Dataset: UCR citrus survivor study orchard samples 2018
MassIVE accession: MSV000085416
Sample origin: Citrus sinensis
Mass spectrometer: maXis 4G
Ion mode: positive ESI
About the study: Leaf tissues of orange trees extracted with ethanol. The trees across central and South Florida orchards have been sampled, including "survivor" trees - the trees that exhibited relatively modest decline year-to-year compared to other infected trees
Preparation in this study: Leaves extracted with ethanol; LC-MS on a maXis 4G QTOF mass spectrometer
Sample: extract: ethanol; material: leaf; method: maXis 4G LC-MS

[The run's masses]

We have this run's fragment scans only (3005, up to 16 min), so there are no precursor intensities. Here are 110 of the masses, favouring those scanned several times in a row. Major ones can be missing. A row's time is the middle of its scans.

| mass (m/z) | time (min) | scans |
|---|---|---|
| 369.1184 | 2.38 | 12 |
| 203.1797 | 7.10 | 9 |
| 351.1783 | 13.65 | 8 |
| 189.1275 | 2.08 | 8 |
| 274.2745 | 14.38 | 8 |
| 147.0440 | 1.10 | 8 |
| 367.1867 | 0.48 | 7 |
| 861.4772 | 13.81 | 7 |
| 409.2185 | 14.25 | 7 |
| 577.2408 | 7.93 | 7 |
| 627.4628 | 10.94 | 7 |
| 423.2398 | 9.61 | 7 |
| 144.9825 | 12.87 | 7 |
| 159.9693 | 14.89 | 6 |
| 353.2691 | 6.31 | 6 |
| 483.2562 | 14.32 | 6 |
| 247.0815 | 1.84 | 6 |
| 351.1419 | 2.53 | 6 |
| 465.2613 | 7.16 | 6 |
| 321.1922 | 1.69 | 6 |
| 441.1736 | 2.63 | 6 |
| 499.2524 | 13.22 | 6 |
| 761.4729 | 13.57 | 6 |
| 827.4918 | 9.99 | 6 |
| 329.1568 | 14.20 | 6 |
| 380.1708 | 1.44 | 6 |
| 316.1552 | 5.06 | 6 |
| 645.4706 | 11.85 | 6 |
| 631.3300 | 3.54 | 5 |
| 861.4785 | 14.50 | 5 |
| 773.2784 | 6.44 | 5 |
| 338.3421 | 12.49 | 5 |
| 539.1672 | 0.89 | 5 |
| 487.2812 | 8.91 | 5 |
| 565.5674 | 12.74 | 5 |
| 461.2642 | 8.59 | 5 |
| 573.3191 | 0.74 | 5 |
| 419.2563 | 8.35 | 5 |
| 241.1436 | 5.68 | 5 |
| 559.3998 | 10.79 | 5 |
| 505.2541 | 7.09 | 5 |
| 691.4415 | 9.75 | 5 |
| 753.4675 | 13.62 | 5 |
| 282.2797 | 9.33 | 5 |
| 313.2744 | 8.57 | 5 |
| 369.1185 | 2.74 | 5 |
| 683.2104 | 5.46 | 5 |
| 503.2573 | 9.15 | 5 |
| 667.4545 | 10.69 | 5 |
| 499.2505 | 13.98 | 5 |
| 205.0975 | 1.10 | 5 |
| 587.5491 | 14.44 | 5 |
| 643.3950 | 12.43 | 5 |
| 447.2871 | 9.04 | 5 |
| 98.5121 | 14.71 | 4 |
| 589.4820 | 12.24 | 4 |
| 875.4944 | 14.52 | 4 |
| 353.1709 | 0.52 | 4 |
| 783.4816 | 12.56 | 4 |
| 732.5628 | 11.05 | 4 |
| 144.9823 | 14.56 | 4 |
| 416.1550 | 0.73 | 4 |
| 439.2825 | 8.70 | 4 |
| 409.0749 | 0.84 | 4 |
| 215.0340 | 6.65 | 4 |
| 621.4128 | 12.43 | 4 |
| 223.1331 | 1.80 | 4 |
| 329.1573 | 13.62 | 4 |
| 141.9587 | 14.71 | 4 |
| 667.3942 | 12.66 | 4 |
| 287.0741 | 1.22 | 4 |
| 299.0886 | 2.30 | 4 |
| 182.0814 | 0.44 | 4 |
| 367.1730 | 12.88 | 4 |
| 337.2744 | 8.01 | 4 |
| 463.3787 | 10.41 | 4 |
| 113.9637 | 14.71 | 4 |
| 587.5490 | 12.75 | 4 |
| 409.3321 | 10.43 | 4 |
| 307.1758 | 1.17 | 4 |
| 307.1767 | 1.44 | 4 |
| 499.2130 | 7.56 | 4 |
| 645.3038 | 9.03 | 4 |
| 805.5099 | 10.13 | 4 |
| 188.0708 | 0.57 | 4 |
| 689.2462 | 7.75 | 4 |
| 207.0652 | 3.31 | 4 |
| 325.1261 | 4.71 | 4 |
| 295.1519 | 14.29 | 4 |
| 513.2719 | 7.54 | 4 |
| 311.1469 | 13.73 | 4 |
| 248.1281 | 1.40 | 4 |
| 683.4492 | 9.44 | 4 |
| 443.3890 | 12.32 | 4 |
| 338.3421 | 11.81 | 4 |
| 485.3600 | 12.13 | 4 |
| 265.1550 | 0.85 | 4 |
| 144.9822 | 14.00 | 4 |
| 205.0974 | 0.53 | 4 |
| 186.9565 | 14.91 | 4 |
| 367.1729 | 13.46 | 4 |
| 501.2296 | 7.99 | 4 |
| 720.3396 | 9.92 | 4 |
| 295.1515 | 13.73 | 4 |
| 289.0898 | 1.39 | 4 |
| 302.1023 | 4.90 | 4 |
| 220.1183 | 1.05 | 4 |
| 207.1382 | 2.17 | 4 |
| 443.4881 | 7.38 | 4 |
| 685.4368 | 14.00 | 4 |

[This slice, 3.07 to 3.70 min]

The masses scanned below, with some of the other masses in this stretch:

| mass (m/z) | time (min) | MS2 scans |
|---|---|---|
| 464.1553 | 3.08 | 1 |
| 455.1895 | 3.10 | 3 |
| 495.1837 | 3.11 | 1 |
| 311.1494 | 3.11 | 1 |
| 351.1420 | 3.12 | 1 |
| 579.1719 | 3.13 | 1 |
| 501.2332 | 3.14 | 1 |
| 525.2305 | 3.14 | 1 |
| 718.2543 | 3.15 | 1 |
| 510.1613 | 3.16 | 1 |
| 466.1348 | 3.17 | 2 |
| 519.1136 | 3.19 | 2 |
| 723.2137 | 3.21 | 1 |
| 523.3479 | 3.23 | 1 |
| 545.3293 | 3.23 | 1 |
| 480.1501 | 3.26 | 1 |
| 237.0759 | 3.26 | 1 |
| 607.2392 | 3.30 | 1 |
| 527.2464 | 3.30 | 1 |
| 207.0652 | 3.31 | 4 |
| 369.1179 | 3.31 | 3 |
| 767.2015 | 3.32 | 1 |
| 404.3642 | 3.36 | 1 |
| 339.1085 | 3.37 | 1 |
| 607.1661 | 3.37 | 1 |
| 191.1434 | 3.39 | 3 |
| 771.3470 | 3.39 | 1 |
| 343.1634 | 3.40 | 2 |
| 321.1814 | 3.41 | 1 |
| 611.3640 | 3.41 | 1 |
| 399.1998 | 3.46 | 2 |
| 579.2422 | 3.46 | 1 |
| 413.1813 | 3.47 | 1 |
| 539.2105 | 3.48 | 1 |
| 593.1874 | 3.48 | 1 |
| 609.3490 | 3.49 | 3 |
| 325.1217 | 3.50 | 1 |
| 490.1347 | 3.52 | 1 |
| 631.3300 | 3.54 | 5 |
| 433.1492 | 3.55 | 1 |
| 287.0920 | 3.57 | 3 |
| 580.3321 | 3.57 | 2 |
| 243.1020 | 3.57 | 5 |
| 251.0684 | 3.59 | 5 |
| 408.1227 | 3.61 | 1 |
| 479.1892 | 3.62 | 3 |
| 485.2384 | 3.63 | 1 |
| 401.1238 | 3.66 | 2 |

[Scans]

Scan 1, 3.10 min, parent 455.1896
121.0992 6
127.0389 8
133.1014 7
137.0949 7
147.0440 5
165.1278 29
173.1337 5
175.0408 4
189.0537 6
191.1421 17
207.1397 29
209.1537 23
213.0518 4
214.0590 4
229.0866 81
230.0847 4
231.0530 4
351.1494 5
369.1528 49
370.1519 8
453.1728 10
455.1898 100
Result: Ion C20H32NaO10+, likely [M+Na]+ of C20H32O10; structure open. (p = 0.76).
Peaks:
455.1898: C20H32NaO10+ (precursor)
369.1528: C16H26NaO8+ loss of C4H6O2
229.0866: C14H13O3+
209.1537: C13H21O2+
191.1421: C13H19O+
189.0537: C11H9O3+
165.1278: C11H17O+
147.0440: C9H7O2+
133.1014: C10H13+
127.0389: C6H7O3+

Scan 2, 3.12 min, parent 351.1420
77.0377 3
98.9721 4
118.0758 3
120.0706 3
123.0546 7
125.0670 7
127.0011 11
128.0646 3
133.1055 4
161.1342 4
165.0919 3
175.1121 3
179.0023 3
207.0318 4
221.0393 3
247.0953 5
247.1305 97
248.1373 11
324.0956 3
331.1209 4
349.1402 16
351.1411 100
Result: Ion formula probably C16H24NaO7+. (p = 0.70).
Peaks:
351.1411: C16H24NaO7+ (precursor)
247.1305: C13H20NaO3+
127.0011: C3H4NaO4+

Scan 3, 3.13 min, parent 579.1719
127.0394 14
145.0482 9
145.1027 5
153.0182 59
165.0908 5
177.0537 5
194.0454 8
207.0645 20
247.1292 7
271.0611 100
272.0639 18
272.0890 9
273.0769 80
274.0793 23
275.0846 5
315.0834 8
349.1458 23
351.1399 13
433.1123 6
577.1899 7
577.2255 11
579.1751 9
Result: The ion is C27H31O14+.

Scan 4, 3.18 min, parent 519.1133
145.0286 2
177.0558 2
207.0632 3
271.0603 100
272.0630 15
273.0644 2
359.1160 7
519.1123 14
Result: Tentatively Malonylgenistin, O=C(O)CC(=O)OCC1OC(Oc2cc(O)c3c(=O)c(-c4ccc(O)cc4)coc3c2)C(O)C(O)C1O or a related isomer (C24H22O13, [M+H]+). (p = 0.64).
Peaks:
519.1123: C24H23O13+ (precursor)
271.0603: C15H11O5+

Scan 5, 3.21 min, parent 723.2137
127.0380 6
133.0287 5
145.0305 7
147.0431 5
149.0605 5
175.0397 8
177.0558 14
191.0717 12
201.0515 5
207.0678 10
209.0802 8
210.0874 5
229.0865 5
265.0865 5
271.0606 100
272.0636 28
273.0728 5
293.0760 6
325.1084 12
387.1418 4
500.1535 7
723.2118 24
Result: Ion C33H39O18+, likely [M+H]+ of C33H38O18; structure open. (p = 0.83). Likely class: Flavonoids. This scan alone may not settle the call.
Peaks:
723.2118: C33H39O18+ (precursor)
271.0606: C15H11O5+
265.0865: C17H13O3+
229.0865: C14H13O3+
209.0802: C11H13O4+
175.0397: C10H7O3+
149.0605: C9H9O2+
147.0431: C9H7O2+
133.0287: C8H5O2+
127.0380: C6H7O3+

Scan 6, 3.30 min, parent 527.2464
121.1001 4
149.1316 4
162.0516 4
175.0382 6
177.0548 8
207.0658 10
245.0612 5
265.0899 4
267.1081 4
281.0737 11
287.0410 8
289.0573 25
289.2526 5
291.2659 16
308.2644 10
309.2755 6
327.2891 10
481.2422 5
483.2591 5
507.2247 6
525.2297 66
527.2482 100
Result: Ion formula probably C24H40NaO11+.

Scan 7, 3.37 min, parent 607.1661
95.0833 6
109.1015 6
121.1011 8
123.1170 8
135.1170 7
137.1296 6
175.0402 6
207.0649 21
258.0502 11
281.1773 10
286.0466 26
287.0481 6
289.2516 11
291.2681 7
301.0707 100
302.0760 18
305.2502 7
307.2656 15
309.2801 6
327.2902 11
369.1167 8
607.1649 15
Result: Ion C28H31O15+, likely [M+H]+ of C28H30O15; structure open. (p = 0.80).
Peaks:
607.1649: C28H31O15+ (precursor)
369.1167: C17H21O9+
301.0707: C16H13O6+
286.0466: C15H10O6+•
207.0649: C11H11O4+
135.1170: C10H15+
123.1170: C9H15+
121.1011: C9H13+
109.1015: C8H13+

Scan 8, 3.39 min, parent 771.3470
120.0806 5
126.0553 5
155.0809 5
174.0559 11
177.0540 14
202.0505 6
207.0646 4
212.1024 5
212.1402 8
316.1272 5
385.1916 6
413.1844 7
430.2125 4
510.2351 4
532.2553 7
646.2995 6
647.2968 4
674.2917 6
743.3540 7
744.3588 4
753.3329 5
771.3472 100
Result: Small ions: 126.0553 C6H8NO2+, 120.0806 C8H10N+. Possible markers: 120.0806 (phenylalanine immonium).

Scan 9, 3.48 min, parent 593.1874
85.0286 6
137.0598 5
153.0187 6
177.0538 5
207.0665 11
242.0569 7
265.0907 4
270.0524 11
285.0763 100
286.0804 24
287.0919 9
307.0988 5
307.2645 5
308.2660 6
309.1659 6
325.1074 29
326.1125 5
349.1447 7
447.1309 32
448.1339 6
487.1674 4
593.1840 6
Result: Ion C28H33O14+, likely [M+H]+ of C28H32O14; structure open. (p = 0.79).
Peaks:
593.1840: C28H33O14+ (precursor)
325.1074: C19H17O5+
287.0919: C16H15O5+
285.0763: C16H13O5+
270.0524: C15H10O5+•
177.0538: C10H9O3+
153.0187: C7H5O4+
137.0598: C8H9O2+
85.0286: C4H5O2+

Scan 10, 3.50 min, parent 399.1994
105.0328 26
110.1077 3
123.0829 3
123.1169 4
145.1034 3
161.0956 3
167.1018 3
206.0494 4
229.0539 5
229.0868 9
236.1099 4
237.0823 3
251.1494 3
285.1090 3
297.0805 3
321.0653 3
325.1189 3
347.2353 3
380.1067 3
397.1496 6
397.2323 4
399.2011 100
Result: Ion formula probably C18H32NaO8+. This scan alone may not settle the call.

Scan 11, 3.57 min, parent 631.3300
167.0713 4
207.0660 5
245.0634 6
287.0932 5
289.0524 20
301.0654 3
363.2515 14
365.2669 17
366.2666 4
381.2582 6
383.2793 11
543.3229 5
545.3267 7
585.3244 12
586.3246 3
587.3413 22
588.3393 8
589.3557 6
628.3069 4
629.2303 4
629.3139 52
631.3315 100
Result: Ion C29H52NaO13+, likely [M+Na]+ of C29H52O13; structure open. (p = 0.76).
Peaks:
631.3315: C29H52NaO13+ (precursor)
587.3413: C28H52NaO11+ loss of CO2
585.3244: C28H50NaO11+ loss of CH2O2
383.2793: C22H39O5+
365.2669: C20H38NaO4+
363.2515: C20H36NaO4+
289.0524: C9H14NaO9+
245.0634: C8H14NaO7+
207.0660: C11H11O4+

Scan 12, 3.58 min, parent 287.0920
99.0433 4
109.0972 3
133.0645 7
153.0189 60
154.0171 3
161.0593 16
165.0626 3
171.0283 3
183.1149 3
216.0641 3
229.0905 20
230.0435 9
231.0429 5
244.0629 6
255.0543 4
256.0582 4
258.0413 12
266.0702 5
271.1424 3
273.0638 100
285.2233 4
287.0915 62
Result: Ion formula probably C16H15O5+.

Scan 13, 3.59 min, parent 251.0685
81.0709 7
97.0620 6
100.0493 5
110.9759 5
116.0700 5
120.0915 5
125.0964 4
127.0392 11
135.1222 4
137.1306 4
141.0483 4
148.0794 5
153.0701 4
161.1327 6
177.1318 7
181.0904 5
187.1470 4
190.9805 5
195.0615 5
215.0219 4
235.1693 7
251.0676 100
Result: Small ions: 153.0701 C12H9+, 127.0392 C6H7O3+, 125.0964 C8H13O+, 116.0700 C5H10NO2+.

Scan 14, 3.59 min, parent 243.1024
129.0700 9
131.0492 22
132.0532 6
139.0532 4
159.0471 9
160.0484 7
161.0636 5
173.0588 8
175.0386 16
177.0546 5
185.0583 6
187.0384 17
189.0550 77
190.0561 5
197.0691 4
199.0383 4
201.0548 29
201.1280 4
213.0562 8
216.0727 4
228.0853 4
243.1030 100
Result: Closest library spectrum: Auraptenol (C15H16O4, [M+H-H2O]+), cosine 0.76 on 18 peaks; too weak to name it. Candidate ion formulas, none certain: C15H15O3+ 0.42. Losses from the precursor: C3H6 to 201.0548, C4H8 to 187.0384, C5H8 to 175.0386. Small ions: 129.0700 C10H9+.

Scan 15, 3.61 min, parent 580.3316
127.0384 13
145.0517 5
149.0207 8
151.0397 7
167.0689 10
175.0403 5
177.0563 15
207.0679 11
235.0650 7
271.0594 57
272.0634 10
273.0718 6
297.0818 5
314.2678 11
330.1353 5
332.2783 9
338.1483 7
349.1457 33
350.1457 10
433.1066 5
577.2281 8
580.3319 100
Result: Ion formula probably C27H50NO12+. This scan alone may not settle the call. (p = 0.81).
Peaks:
580.3319: C27H50NO12+ (precursor)
350.1457: C14H24NO9+
332.2783: C18H38NO4+
314.2678: C18H36NO3+
297.0818: C10H17O10+
271.0594: C15H11O5+
207.0679: C14H9NO+•
177.0563: C13H7N+•
151.0397: C8H7O3+
127.0384: C6H7O3+

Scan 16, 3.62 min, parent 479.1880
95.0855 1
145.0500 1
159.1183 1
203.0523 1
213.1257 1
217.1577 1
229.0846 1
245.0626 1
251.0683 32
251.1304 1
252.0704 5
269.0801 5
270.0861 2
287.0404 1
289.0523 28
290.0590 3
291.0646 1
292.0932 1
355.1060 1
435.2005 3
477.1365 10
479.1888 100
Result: Ion C22H32NaO10+, likely [M+Na]+ of C22H32O10; structure open. (p = 0.72).
Ranked candidates for C22H32O10 [M+Na]+:
CC1=CC(=O)CC(C)(C)C1C=CC(C)OC1OC(COC(=O)CC(=O)O)C(O)C(O)C1O (in silico): 0.11
CC(=O)C=CC1C(C)=CC(OC2OC(COC(=O)CC(=O)O)C(O)C(O)C2O)CC1(C)C (in silico): 0.03
other: 0.86
Peaks:
479.1888: C22H32NaO10+ (precursor)
289.0523: C9H14NaO9+

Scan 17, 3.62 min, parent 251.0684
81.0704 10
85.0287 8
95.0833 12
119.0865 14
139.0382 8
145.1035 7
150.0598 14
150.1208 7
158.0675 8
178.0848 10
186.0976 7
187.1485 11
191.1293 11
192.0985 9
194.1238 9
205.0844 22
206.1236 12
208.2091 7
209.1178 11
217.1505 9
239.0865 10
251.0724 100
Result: Small ions: 85.0287 C4H5O2+, 81.0704 C6H9+.

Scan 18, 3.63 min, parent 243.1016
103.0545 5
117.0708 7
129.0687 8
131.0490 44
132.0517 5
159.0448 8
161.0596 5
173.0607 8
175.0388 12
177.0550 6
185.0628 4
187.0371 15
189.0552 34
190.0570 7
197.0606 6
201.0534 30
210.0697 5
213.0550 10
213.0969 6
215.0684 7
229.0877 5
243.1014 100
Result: The ion is C15H15O3+. This scan alone may not settle the call. (p = 0.96).
Peaks:
243.1014: C15H15O3+ (precursor)
213.0550: C13H9O3+ loss of C2H6
197.0606: C13H9O2+ loss of C2H6O
189.0552: C11H9O3+ loss of C4H6
177.0550: C10H9O3+ loss of C5H6
175.0388: C10H7O3+ loss of C5H8
161.0596: C10H9O2+ loss of C5H6O
159.0448: C10H7O2+ loss of C5H8O
131.0490: C9H7O+
117.0708: C9H9+
103.0545: C8H7+

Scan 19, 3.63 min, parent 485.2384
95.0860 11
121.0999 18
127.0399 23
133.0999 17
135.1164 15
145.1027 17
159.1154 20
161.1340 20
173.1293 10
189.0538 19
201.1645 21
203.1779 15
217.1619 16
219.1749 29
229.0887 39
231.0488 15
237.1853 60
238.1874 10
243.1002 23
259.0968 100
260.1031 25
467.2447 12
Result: Ion formula probably C24H37O10+. (p = 0.82).
Peaks:
259.0968: C15H15O4+
237.1853: C15H25O2+
219.1749: C15H23O+
201.1645: C15H21+
189.0538: C11H9O3+
135.1164: C10H15+
127.0399: C6H7O3+
95.0860: C7H11+

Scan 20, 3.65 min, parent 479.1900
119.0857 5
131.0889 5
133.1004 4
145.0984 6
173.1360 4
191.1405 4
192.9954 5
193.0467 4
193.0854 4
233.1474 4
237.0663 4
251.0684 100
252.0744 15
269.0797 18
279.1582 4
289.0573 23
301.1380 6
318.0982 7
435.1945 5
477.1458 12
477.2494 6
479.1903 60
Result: Ion formula probably C22H32NaO10+. This scan alone may not settle the call. (p = 0.73).
Peaks:
479.1903: C22H32NaO10+ (precursor)
279.1582: C16H23O4+
193.0854: C11H13O3+
193.0467: C8H10NaO4+
191.1405: C11H20NaO+
133.1004: C10H13+
119.0857: C9H11+

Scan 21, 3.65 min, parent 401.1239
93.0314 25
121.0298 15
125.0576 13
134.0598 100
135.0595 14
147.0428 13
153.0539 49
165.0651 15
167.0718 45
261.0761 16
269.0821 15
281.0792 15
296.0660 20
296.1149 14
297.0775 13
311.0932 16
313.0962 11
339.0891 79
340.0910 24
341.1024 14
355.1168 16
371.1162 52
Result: Ion formula probably C21H21O8+. This scan alone may not settle the call.

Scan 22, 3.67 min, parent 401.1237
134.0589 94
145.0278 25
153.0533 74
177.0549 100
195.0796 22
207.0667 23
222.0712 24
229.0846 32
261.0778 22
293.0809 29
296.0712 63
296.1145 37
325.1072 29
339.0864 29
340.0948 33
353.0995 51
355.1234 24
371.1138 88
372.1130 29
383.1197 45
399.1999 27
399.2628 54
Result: Ion formula probably C21H21O8+.

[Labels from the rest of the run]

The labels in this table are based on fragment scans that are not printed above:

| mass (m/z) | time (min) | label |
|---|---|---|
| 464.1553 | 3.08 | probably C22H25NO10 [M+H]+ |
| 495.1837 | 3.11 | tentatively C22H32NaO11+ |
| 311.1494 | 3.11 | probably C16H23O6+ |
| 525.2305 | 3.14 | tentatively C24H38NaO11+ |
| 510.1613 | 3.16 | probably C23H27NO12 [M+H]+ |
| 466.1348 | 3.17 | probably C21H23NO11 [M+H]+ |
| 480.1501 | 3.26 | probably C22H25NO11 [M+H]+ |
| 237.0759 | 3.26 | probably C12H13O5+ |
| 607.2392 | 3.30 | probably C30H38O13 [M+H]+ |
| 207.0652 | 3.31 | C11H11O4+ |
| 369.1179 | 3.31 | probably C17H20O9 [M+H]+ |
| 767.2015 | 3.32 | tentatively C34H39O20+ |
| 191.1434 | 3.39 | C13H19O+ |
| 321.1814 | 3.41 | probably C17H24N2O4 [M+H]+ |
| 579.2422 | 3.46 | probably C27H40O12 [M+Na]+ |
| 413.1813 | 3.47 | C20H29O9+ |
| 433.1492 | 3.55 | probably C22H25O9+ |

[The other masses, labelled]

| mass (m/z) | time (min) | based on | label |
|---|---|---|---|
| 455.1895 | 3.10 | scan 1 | probably C20H32O10 [M+Na]+ |
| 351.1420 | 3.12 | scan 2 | tentatively C16H24NaO7+ |
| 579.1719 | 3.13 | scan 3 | probably C27H31O14+ |
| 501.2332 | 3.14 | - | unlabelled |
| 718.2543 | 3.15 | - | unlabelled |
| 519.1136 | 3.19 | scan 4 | tentatively Malonylgenistin or an isomer, C24H22O13 [M+H]+ |
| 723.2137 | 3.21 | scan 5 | probably C33H38O18 [M+H]+ |
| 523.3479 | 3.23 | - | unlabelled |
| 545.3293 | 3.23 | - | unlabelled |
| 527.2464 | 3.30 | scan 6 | tentatively C24H40NaO11+ |
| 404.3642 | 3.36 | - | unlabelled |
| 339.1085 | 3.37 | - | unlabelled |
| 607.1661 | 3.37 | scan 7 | probably C28H30O15 [M+H]+ |
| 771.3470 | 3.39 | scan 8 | unlabelled |
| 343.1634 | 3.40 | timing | probably [M+Na]+ of the molecule that gives 321.1814 (C17H24N2O4) |
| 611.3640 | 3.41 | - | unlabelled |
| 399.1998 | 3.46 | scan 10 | tentatively C18H32NaO8+ |
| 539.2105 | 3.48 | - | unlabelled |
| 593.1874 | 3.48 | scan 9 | probably C28H32O14 [M+H]+ |
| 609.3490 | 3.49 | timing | probably [M+H]+ of the molecule that gives 631.3300 (C29H52O13) |
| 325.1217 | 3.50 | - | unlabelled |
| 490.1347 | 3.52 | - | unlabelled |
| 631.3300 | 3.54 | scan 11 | probably C29H52O13 [M+Na]+ |
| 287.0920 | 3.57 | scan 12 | tentatively C16H15O5+ |
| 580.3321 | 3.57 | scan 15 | tentatively C27H50NO12+ |
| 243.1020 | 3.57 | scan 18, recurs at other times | probably C15H15O3+ (perhaps background, or a peak's tail) |
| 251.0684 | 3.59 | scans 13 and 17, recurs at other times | unlabelled (perhaps background, or a peak's tail) |
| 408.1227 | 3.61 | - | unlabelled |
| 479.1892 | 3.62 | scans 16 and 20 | probably C22H32O10 [M+Na]+ |
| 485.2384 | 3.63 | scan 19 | tentatively C24H37O10+ |
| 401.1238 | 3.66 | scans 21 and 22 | tentatively C21H21O8+ |

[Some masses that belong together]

- At 3.41 min, 2 masses probably come from one molecule, C17H24N2O4: 321.1814 [M+H]+ and 343.1634 [M+Na]+.
- At 3.54 min, 2 masses probably come from one molecule, C29H52O13: 631.3300 [M+Na]+ and 609.3490 [M+H]+.